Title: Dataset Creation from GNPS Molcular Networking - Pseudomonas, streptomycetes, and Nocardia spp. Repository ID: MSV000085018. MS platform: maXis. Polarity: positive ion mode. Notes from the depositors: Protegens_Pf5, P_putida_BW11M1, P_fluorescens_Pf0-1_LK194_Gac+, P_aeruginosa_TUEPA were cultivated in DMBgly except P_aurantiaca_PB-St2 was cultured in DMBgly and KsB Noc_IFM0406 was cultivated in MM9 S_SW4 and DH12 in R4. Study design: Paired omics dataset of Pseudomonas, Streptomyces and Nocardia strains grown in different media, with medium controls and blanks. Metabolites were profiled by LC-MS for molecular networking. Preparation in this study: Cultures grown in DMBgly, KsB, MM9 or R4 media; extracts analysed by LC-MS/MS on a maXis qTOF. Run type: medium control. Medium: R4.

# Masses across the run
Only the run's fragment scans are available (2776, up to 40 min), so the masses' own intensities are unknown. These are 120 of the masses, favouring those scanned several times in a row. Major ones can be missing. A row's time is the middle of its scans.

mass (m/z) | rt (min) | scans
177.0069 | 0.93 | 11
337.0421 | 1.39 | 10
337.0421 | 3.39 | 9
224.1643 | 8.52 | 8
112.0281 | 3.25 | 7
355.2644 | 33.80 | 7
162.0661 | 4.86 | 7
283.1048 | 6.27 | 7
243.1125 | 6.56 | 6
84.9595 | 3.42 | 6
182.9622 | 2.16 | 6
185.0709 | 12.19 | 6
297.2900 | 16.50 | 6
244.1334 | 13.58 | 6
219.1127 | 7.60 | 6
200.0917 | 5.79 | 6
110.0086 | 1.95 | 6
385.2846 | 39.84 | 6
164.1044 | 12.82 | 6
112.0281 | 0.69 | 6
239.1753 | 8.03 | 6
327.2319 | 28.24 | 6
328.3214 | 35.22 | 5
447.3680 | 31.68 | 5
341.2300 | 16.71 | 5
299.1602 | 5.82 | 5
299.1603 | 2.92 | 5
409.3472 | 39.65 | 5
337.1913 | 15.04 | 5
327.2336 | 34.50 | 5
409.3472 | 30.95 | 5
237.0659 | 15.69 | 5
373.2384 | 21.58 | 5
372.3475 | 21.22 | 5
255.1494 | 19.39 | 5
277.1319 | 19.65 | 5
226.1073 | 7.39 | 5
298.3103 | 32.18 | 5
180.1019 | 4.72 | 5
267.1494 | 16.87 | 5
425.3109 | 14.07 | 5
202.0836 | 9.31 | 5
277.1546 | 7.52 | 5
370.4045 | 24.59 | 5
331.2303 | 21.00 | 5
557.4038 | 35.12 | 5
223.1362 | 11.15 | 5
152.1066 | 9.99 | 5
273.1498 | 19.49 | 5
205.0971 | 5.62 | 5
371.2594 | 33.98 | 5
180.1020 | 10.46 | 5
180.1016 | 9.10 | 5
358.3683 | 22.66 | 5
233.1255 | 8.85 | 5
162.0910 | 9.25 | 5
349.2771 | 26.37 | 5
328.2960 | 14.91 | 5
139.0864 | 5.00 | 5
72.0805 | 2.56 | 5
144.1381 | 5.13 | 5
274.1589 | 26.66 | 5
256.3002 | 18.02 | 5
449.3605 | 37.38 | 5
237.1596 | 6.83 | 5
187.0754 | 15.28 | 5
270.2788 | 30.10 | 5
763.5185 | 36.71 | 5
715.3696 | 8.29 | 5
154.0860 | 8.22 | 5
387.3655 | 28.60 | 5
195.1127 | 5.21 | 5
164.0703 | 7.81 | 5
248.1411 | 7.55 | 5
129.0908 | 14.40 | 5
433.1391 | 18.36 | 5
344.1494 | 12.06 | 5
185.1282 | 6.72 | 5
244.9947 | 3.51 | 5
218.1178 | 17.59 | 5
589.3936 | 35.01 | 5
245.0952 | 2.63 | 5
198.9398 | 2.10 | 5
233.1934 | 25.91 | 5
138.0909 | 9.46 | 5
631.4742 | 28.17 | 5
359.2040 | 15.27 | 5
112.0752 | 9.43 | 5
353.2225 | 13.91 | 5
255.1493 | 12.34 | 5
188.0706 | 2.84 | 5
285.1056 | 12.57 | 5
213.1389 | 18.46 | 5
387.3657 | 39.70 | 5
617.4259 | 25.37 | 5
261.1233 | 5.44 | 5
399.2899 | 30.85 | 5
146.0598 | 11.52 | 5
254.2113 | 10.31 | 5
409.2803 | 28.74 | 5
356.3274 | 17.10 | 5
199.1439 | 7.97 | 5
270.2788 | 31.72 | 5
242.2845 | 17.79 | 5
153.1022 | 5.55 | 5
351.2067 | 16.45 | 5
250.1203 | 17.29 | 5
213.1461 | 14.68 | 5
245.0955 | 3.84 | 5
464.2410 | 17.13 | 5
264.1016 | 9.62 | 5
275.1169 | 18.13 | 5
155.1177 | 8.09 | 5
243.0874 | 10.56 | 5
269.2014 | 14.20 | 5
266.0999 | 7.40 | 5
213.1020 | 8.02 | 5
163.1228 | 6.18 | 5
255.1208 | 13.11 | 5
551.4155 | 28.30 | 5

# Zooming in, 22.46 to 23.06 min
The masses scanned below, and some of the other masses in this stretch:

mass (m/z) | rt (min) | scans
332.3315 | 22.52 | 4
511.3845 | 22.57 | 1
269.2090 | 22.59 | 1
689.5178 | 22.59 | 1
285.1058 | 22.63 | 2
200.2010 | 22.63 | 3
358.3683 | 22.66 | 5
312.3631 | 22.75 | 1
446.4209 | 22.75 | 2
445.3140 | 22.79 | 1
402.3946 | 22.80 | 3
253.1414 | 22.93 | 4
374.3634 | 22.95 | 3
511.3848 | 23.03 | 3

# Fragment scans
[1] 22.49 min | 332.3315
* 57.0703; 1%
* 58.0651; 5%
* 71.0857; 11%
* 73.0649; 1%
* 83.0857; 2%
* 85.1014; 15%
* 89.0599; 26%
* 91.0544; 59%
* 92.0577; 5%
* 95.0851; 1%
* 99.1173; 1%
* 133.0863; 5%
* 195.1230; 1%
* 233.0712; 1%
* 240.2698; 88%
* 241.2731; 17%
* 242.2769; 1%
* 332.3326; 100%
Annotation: Benzyl-dimethyl-tetradecylammonium, CCCCCCCCCCCCCC[N+](C)(C)Cc1ccccc1 or a close isomer (C23H42N, [M]+). Confidence 0.92.
Annotated peaks:
- 332.3326 precursor
- 240.2698 C16H34N+
- 91.0544 C7H7+
- 85.1014 C6H13+
- 71.0857 C5H11+
- 58.0651 C3H8N+

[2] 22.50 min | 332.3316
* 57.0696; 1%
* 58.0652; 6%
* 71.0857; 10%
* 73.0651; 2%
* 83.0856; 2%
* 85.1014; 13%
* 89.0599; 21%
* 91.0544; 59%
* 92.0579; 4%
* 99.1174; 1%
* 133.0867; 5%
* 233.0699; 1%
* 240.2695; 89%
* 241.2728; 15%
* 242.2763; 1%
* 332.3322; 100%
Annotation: Benzyl-dimethyl-tetradecylammonium, CCCCCCCCCCCCCC[N+](C)(C)Cc1ccccc1 or a close isomer (C23H42N, [M]+). Confidence 0.92. Likely class: Benzene and substituted derivatives.
Annotated peaks:
- 332.3322 precursor
- 240.2695 C16H34N+
- 91.0544 C7H7+
- 85.1014 C6H13+
- 71.0857 C5H11+
- 58.0652 C3H8N+

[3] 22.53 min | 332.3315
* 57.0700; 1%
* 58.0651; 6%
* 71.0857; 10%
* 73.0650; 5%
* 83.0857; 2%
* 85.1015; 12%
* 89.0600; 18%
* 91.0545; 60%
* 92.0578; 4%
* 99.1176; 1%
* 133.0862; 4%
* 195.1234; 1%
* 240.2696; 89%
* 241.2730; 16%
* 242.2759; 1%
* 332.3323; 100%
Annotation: Benzyl-dimethyl-tetradecylammonium, CCCCCCCCCCCCCC[N+](C)(C)Cc1ccccc1 or a close isomer (C23H42N, [M]+). Confidence 0.92. Likely class: Benzene and substituted derivatives.
Annotated peaks:
- 332.3323 precursor
- 240.2696 C16H34N+
- 91.0545 C7H7+
- 85.1015 C6H13+
- 71.0857 C5H11+
- 58.0651 C3H8N+

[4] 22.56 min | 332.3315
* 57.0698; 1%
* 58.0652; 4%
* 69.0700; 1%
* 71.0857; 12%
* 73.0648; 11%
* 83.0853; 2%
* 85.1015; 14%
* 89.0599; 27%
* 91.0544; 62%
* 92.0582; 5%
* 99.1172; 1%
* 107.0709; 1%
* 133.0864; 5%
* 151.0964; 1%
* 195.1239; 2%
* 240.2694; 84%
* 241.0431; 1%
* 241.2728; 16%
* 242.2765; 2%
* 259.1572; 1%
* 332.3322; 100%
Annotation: Benzyl-dimethyl-tetradecylammonium, CCCCCCCCCCCCCC[N+](C)(C)Cc1ccccc1 or a close isomer (C23H42N, [M]+). Confidence 0.92.
Annotated peaks:
- 332.3322 precursor
- 240.2694 C16H34N+
- 91.0544 C7H7+
- 85.1015 C6H13+
- 71.0857 C5H11+
- 58.0652 C3H8N+

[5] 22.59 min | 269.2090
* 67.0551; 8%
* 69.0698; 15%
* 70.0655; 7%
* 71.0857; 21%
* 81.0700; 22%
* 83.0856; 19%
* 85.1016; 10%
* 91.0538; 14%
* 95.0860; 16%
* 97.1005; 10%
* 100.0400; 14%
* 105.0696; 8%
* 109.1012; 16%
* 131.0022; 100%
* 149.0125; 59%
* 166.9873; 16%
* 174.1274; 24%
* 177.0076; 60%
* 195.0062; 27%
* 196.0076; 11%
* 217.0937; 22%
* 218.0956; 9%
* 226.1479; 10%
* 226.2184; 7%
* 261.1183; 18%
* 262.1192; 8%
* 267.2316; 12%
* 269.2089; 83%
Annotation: Fragments with one fitting formula: 97.1005 C7H13+, 85.1016 C6H13+, 71.0857 C5H11+, 69.0698 C5H9+, 67.0551 C5H7+.

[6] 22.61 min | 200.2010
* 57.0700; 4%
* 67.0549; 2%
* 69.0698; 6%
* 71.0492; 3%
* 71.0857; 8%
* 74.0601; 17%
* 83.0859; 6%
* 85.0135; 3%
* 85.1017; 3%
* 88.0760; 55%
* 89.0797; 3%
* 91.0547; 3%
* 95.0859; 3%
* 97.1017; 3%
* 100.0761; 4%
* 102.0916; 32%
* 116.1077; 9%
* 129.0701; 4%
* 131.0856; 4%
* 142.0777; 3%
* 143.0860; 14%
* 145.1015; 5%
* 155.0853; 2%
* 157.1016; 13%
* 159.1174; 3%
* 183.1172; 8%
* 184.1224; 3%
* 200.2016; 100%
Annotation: Likely Dodecanamide, CCCCCCCCCCCC(N)=O or a close isomer (C12H25NO, [M+H]+). Confidence 0.72. Likely class: Fatty Acyls.
Annotated peaks:
- 200.2016 precursor
- 116.1077 C6H14NO+
- 102.0916 C5H12NO+
- 100.0761 C5H10NO+
- 97.1017 C7H13+
- 95.0859 C7H11+
- 88.0760 C4H10NO+
- 85.1017 C6H13+
- 83.0859 C6H11+
- 74.0601 C3H8NO+
- 71.0857 C5H11+
- 71.0492 C4H7O+
- 69.0698 C5H9+
- 57.0700 C4H9+

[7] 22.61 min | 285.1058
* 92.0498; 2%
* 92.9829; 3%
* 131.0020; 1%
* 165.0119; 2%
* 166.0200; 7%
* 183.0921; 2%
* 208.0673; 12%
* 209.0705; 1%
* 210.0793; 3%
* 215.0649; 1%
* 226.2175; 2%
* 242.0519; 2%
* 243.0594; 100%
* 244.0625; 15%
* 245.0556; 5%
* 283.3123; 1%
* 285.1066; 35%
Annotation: C16H17N2OS+; most likely C16H16N2OS as [M+H]+. No structure assigned. Confidence 0.98.
Annotated peaks:
- 285.1066 precursor
- 243.0594 C13H11N2OS+
- 208.0673 C10H12N2OS+•
Chance of each structure for C16H16N2OS [M+H]+:
- CC(C)n1c(=O)sc2cc(Nc3ccccc3)ccc21 (in silico) (0.12)
- CCCn1c(=O)sc2cc(Nc3ccccc3)ccc21 (in silico) (0.03)
- none of these (0.85)

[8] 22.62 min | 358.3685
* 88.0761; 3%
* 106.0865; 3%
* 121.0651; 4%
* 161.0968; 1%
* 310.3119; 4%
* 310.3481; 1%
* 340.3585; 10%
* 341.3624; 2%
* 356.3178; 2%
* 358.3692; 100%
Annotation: The ion is C22H48NO2+. Confidence 1.00.
Annotated peaks:
- 358.3692 precursor
- 340.3585 C22H46NO+
- 310.3481 C21H44N+
- 310.3119 C20H40NO+

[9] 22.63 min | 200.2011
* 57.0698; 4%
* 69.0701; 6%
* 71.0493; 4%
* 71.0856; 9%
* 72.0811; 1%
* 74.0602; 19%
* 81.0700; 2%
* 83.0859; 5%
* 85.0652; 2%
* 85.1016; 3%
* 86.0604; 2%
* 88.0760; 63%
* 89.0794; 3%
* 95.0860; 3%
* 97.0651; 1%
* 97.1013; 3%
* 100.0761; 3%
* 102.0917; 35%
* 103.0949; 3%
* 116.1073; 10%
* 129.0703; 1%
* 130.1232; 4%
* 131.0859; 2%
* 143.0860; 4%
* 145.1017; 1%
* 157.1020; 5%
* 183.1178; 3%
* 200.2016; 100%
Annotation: Likely Dodecanamide, CCCCCCCCCCCC(N)=O or a close isomer (C12H25NO, [M+H]+). Confidence 0.80.
Annotated peaks:
- 200.2016 precursor
- 130.1232 C7H16NO+
- 116.1073 C6H14NO+
- 102.0917 C5H12NO+
- 100.0761 C5H10NO+
- 97.1013 C7H13+
- 95.0860 C7H11+
- 88.0760 C4H10NO+
- 85.1016 C6H13+
- 83.0859 C6H11+
- 74.0602 C3H8NO+
- 71.0856 C5H11+
- 71.0493 C4H7O+
- 69.0701 C5H9+
- 57.0698 C4H9+

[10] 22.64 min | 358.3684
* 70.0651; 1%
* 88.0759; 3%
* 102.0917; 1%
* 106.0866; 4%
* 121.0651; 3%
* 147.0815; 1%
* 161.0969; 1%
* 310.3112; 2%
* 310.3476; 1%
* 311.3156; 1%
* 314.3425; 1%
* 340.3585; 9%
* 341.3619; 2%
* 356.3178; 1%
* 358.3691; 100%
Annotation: The ion is C22H48NO2+. Confidence 1.00.
Annotated peaks:
- 358.3691 precursor
- 340.3585 C22H46NO+
- 314.3425 C20H44NO+
- 310.3476 C21H44N+
- 310.3112 C20H40NO+

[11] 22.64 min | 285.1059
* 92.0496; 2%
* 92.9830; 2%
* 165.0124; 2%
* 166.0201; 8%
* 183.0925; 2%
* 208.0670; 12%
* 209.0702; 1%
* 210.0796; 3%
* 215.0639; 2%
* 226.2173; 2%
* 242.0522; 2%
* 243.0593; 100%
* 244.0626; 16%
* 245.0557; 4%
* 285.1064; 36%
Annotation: C16H17N2OS+; most likely C16H16N2OS as [M+H]+. No structure assigned. Confidence 0.98.
Annotated peaks:
- 285.1064 precursor
- 243.0593 C13H11N2OS+
- 208.0670 C10H12N2OS+•
Chance of each structure for C16H16N2OS [M+H]+:
- CC(C)n1c(=O)sc2cc(Nc3ccccc3)ccc21 (in silico) (0.12)
- CCCn1c(=O)sc2cc(Nc3ccccc3)ccc21 (in silico) (0.03)
- none of these (0.85)

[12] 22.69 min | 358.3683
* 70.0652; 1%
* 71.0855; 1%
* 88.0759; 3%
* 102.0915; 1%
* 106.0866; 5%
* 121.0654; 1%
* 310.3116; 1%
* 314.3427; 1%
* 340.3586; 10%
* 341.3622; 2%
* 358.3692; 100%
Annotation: The ion is C22H48NO2+. Confidence 1.00.
Annotated peaks:
- 358.3692 precursor
- 340.3586 C22H46NO+
- 314.3427 C20H44NO+
- 310.3116 C20H40NO+
- 71.0855 C5H11+

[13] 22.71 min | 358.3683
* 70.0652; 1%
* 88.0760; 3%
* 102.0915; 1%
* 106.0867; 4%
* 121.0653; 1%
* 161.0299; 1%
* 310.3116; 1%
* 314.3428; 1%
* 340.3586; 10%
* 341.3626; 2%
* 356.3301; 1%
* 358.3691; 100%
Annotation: The ion is C22H48NO2+. Confidence 1.00.
Annotated peaks:
- 358.3691 precursor
- 340.3586 C22H46NO+
- 314.3428 C20H44NO+
- 310.3116 C20H40NO+

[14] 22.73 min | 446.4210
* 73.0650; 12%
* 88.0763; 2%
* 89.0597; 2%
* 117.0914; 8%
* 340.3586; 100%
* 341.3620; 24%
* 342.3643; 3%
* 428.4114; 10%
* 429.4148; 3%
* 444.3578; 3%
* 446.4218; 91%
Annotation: C26H56NO4+; most likely C26H55NO4 as [M+H]+. No structure assigned. Confidence 0.79.
Annotated peaks:
- 446.4218 precursor
- 428.4114 C26H54NO3+
- 340.3586 C22H46NO+
- 117.0914 C6H13O2+
- 73.0650 C4H9O+
Chance of each structure for C26H55NO4 [M+H]+:
- CCCCCCCCCCCCCCCCCCN(CCO)CCOCCOCCO (in silico) (0.16)
- none of these (0.84)

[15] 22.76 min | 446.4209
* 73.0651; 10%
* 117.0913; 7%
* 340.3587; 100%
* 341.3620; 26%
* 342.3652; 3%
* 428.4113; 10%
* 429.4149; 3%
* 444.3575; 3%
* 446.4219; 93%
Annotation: Ion formula probably C26H56NO4+. Confidence 0.73.
Annotated peaks:
- 446.4219 precursor
- 428.4113 C26H54NO3+
- 340.3587 C22H46NO+
- 117.0913 C6H13O2+
- 73.0651 C4H9O+

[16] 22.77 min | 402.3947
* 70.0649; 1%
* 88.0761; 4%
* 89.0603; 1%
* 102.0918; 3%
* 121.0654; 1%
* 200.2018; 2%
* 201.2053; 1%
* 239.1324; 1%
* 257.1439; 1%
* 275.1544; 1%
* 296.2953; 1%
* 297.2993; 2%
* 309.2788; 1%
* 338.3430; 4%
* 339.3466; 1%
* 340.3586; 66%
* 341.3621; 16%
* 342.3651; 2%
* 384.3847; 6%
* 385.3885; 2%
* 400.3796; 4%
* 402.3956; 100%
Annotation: C24H52NO3+; most likely C24H51NO3 as [M+H]+. No structure assigned. Confidence 0.80. Likely class: Organonitrogen compounds.
Annotated peaks:
- 402.3956 precursor
- 384.3847 C24H50NO2+
- 340.3586 C22H46NO+
- 338.3430 C22H44NO+
- 102.0918 C5H12NO+
- 88.0761 C4H10NO+
Chance of each structure for C24H51NO3 [M+H]+:
- 2-[2-(2-hydroxyethoxy)ethyl-octadecylamino]ethanol, CCCCCCCCCCCCCCCCCCN(CCO)CCOCCO (0.13)
- none of these (0.87)

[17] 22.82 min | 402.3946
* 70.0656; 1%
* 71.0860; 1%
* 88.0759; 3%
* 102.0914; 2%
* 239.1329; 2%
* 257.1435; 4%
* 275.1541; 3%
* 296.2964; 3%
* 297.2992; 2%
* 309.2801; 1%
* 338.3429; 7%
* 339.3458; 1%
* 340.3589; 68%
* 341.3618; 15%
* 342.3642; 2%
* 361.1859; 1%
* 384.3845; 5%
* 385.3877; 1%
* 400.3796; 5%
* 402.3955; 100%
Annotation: C24H52NO3+; most likely C24H51NO3 as [M+H]+. No structure assigned. Confidence 0.80.
Annotated peaks:
- 402.3955 precursor
- 384.3845 C24H50NO2+
- 340.3589 C22H46NO+
- 338.3429 C22H44NO+
- 88.0759 C4H10NO+
Chance of each structure for C24H51NO3 [M+H]+:
- 2-[2-(2-hydroxyethoxy)ethyl-octadecylamino]ethanol, CCCCCCCCCCCCCCCCCCN(CCO)CCOCCO (0.13)
- none of these (0.87)

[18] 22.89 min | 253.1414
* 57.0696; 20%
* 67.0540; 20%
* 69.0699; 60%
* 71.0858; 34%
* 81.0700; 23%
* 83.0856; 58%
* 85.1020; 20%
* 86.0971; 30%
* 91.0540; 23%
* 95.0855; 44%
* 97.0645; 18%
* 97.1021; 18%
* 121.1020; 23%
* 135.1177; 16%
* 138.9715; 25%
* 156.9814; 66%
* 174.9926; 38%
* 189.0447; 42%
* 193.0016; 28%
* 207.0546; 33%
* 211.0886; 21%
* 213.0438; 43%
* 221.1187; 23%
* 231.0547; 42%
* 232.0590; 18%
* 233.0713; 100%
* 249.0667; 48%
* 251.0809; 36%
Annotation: Fragments with one fitting formula: 97.1021 C7H13+, 95.0855 C7H11+, 91.0540 C7H7+, 86.0971 C5H12N+, 85.1020 C6H13+, 83.0856 C6H11+, 81.0700 C6H9+, 71.0858 C5H11+, 69.0699 C5H9+, 67.0540 C5H7+, 57.0696 C4H9+. Often a marker: 91.0540 (benzyl or tropylium), 86.0971 (leucine or isoleucine immonium); isomers are possible.

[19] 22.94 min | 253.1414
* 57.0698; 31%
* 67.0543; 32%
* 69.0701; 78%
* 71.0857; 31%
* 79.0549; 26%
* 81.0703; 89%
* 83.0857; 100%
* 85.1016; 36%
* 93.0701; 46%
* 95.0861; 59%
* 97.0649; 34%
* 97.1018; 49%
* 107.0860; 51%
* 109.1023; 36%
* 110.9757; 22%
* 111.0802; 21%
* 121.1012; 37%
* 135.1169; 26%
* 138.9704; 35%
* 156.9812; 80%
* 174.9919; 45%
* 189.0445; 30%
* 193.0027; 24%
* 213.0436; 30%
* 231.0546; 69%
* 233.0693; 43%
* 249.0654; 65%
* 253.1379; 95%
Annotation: Fragments with one fitting formula: 109.1023 C8H13+, 97.1018 C7H13+, 95.0861 C7H11+, 85.1016 C6H13+, 83.0857 C6H11+, 81.0703 C6H9+, 71.0857 C5H11+, 69.0701 C5H9+, 67.0543 C5H7+, 57.0698 C4H9+.

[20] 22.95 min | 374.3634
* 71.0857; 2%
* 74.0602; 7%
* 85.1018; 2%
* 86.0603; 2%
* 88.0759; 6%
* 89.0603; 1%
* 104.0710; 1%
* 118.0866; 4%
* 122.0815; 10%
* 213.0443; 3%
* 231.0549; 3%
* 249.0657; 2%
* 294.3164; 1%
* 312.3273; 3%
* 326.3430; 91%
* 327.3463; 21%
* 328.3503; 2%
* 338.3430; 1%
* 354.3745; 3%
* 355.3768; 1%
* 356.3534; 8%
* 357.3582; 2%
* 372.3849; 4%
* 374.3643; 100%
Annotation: Tentatively N,N-bis(2-hydroxyethyl)octadecan-1-amine oxide, CCCCCCCCCCCCCCCCCC[N+]([O-])(CCO)CCO or a related isomer (C22H47NO3, [M+H]+). Confidence 0.63. Likely class: Organonitrogen compounds.
Annotated peaks:
- 374.3643 precursor
- 356.3534 C22H46NO2+
- 326.3430 C21H44NO+
- 122.0815 C4H12NO3+
- 118.0866 C5H12NO2+
- 88.0759 C4H10NO+
- 74.0602 C3H8NO+

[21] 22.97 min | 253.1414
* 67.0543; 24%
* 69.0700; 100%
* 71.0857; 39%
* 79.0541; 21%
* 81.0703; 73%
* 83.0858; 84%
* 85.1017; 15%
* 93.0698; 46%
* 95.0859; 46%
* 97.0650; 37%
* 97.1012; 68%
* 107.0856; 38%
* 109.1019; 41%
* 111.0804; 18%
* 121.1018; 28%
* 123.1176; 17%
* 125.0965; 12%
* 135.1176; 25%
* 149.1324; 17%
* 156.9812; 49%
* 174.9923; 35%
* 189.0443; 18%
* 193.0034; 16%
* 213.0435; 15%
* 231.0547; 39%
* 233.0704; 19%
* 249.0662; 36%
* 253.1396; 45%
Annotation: Ion formula probably C12H22NaO4+. This spectrum alone may not be enough to confirm it. Confidence 0.70.
Annotated peaks:
- 253.1396 precursor
- 149.1324 C11H17+
- 135.1176 C10H15+
- 125.0965 C8H13O+
- 123.1176 C9H15+
- 121.1018 C9H13+
- 111.0804 C7H11O+
- 109.1019 C8H13+
- 107.0856 C8H11+
- 97.1012 C7H13+
- 97.0650 C6H9O+
- 95.0859 C7H11+
- 93.0698 C7H9+
- 85.1017 C6H13+
- 83.0858 C6H11+
- 81.0703 C6H9+
- 79.0541 C6H7+
- 71.0857 C5H11+
- 69.0700 C5H9+
- 67.0543 C5H7+

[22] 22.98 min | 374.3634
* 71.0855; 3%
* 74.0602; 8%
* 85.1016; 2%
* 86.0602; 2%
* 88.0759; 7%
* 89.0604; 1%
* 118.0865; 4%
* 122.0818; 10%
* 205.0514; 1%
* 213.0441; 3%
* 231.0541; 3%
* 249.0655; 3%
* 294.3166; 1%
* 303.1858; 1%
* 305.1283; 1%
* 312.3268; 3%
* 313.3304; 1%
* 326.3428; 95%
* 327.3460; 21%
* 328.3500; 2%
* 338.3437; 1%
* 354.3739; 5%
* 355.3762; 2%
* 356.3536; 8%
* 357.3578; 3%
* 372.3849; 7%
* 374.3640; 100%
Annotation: Tentatively N,N-bis(2-hydroxyethyl)octadecan-1-amine oxide, CCCCCCCCCCCCCCCCCC[N+]([O-])(CCO)CCO or a related isomer (C22H47NO3, [M+H]+). Confidence 0.63. Likely class: Organonitrogen compounds.
Annotated peaks:
- 374.3640 precursor
- 356.3536 C22H46NO2+
- 326.3428 C21H44NO+
- 122.0818 C4H12NO3+
- 118.0865 C5H12NO2+
- 88.0759 C4H10NO+
- 74.0602 C3H8NO+

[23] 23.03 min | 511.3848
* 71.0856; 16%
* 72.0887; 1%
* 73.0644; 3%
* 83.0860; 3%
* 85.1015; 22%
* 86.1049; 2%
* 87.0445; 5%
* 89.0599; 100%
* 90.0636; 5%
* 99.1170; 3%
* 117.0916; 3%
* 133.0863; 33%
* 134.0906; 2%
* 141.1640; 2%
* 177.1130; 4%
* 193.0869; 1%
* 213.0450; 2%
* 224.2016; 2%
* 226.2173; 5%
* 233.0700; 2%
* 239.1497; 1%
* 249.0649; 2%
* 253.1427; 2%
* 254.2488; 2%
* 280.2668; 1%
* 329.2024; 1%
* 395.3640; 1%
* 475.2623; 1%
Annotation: The ion is C26H55O9+. Confidence 1.00.
Annotated peaks:
- 177.1130 C8H17O4+
- 133.0863 C6H13O3+
- 89.0599 C4H9O2+
- 87.0445 C4H7O2+
- 85.1015 C6H13+
- 71.0856 C5H11+

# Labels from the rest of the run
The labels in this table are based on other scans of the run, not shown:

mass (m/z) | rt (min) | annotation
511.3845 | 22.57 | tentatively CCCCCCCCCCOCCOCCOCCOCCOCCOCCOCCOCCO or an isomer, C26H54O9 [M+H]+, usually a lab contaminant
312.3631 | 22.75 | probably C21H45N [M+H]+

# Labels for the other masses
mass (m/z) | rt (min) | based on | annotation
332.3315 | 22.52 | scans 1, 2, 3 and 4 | Benzyl-dimethyl-tetradecylammonium or an isomer, C23H42N [M]+, usually a lab contaminant
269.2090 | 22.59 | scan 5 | unassigned
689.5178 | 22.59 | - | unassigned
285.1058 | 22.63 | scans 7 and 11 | probably C16H16N2OS [M+H]+
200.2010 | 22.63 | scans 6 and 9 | likely Dodecanamide or an isomer, C12H25NO [M+H]+, usually a lab contaminant
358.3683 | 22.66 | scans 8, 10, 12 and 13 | C22H48NO2+
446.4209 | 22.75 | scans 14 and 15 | probably C26H55NO4 [M+H]+
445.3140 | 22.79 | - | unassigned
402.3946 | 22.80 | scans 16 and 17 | probably C24H51NO3 [M+H]+
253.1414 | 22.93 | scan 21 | tentatively C12H22NaO4+
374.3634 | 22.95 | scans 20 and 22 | tentatively N,N-bis(2-hydroxyethyl)octadecan-1-amine oxide or an isomer, C22H47NO3 [M+H]+, usually a lab contaminant
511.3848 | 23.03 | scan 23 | C26H55O9+, in a PEG-type series, so probably a contaminant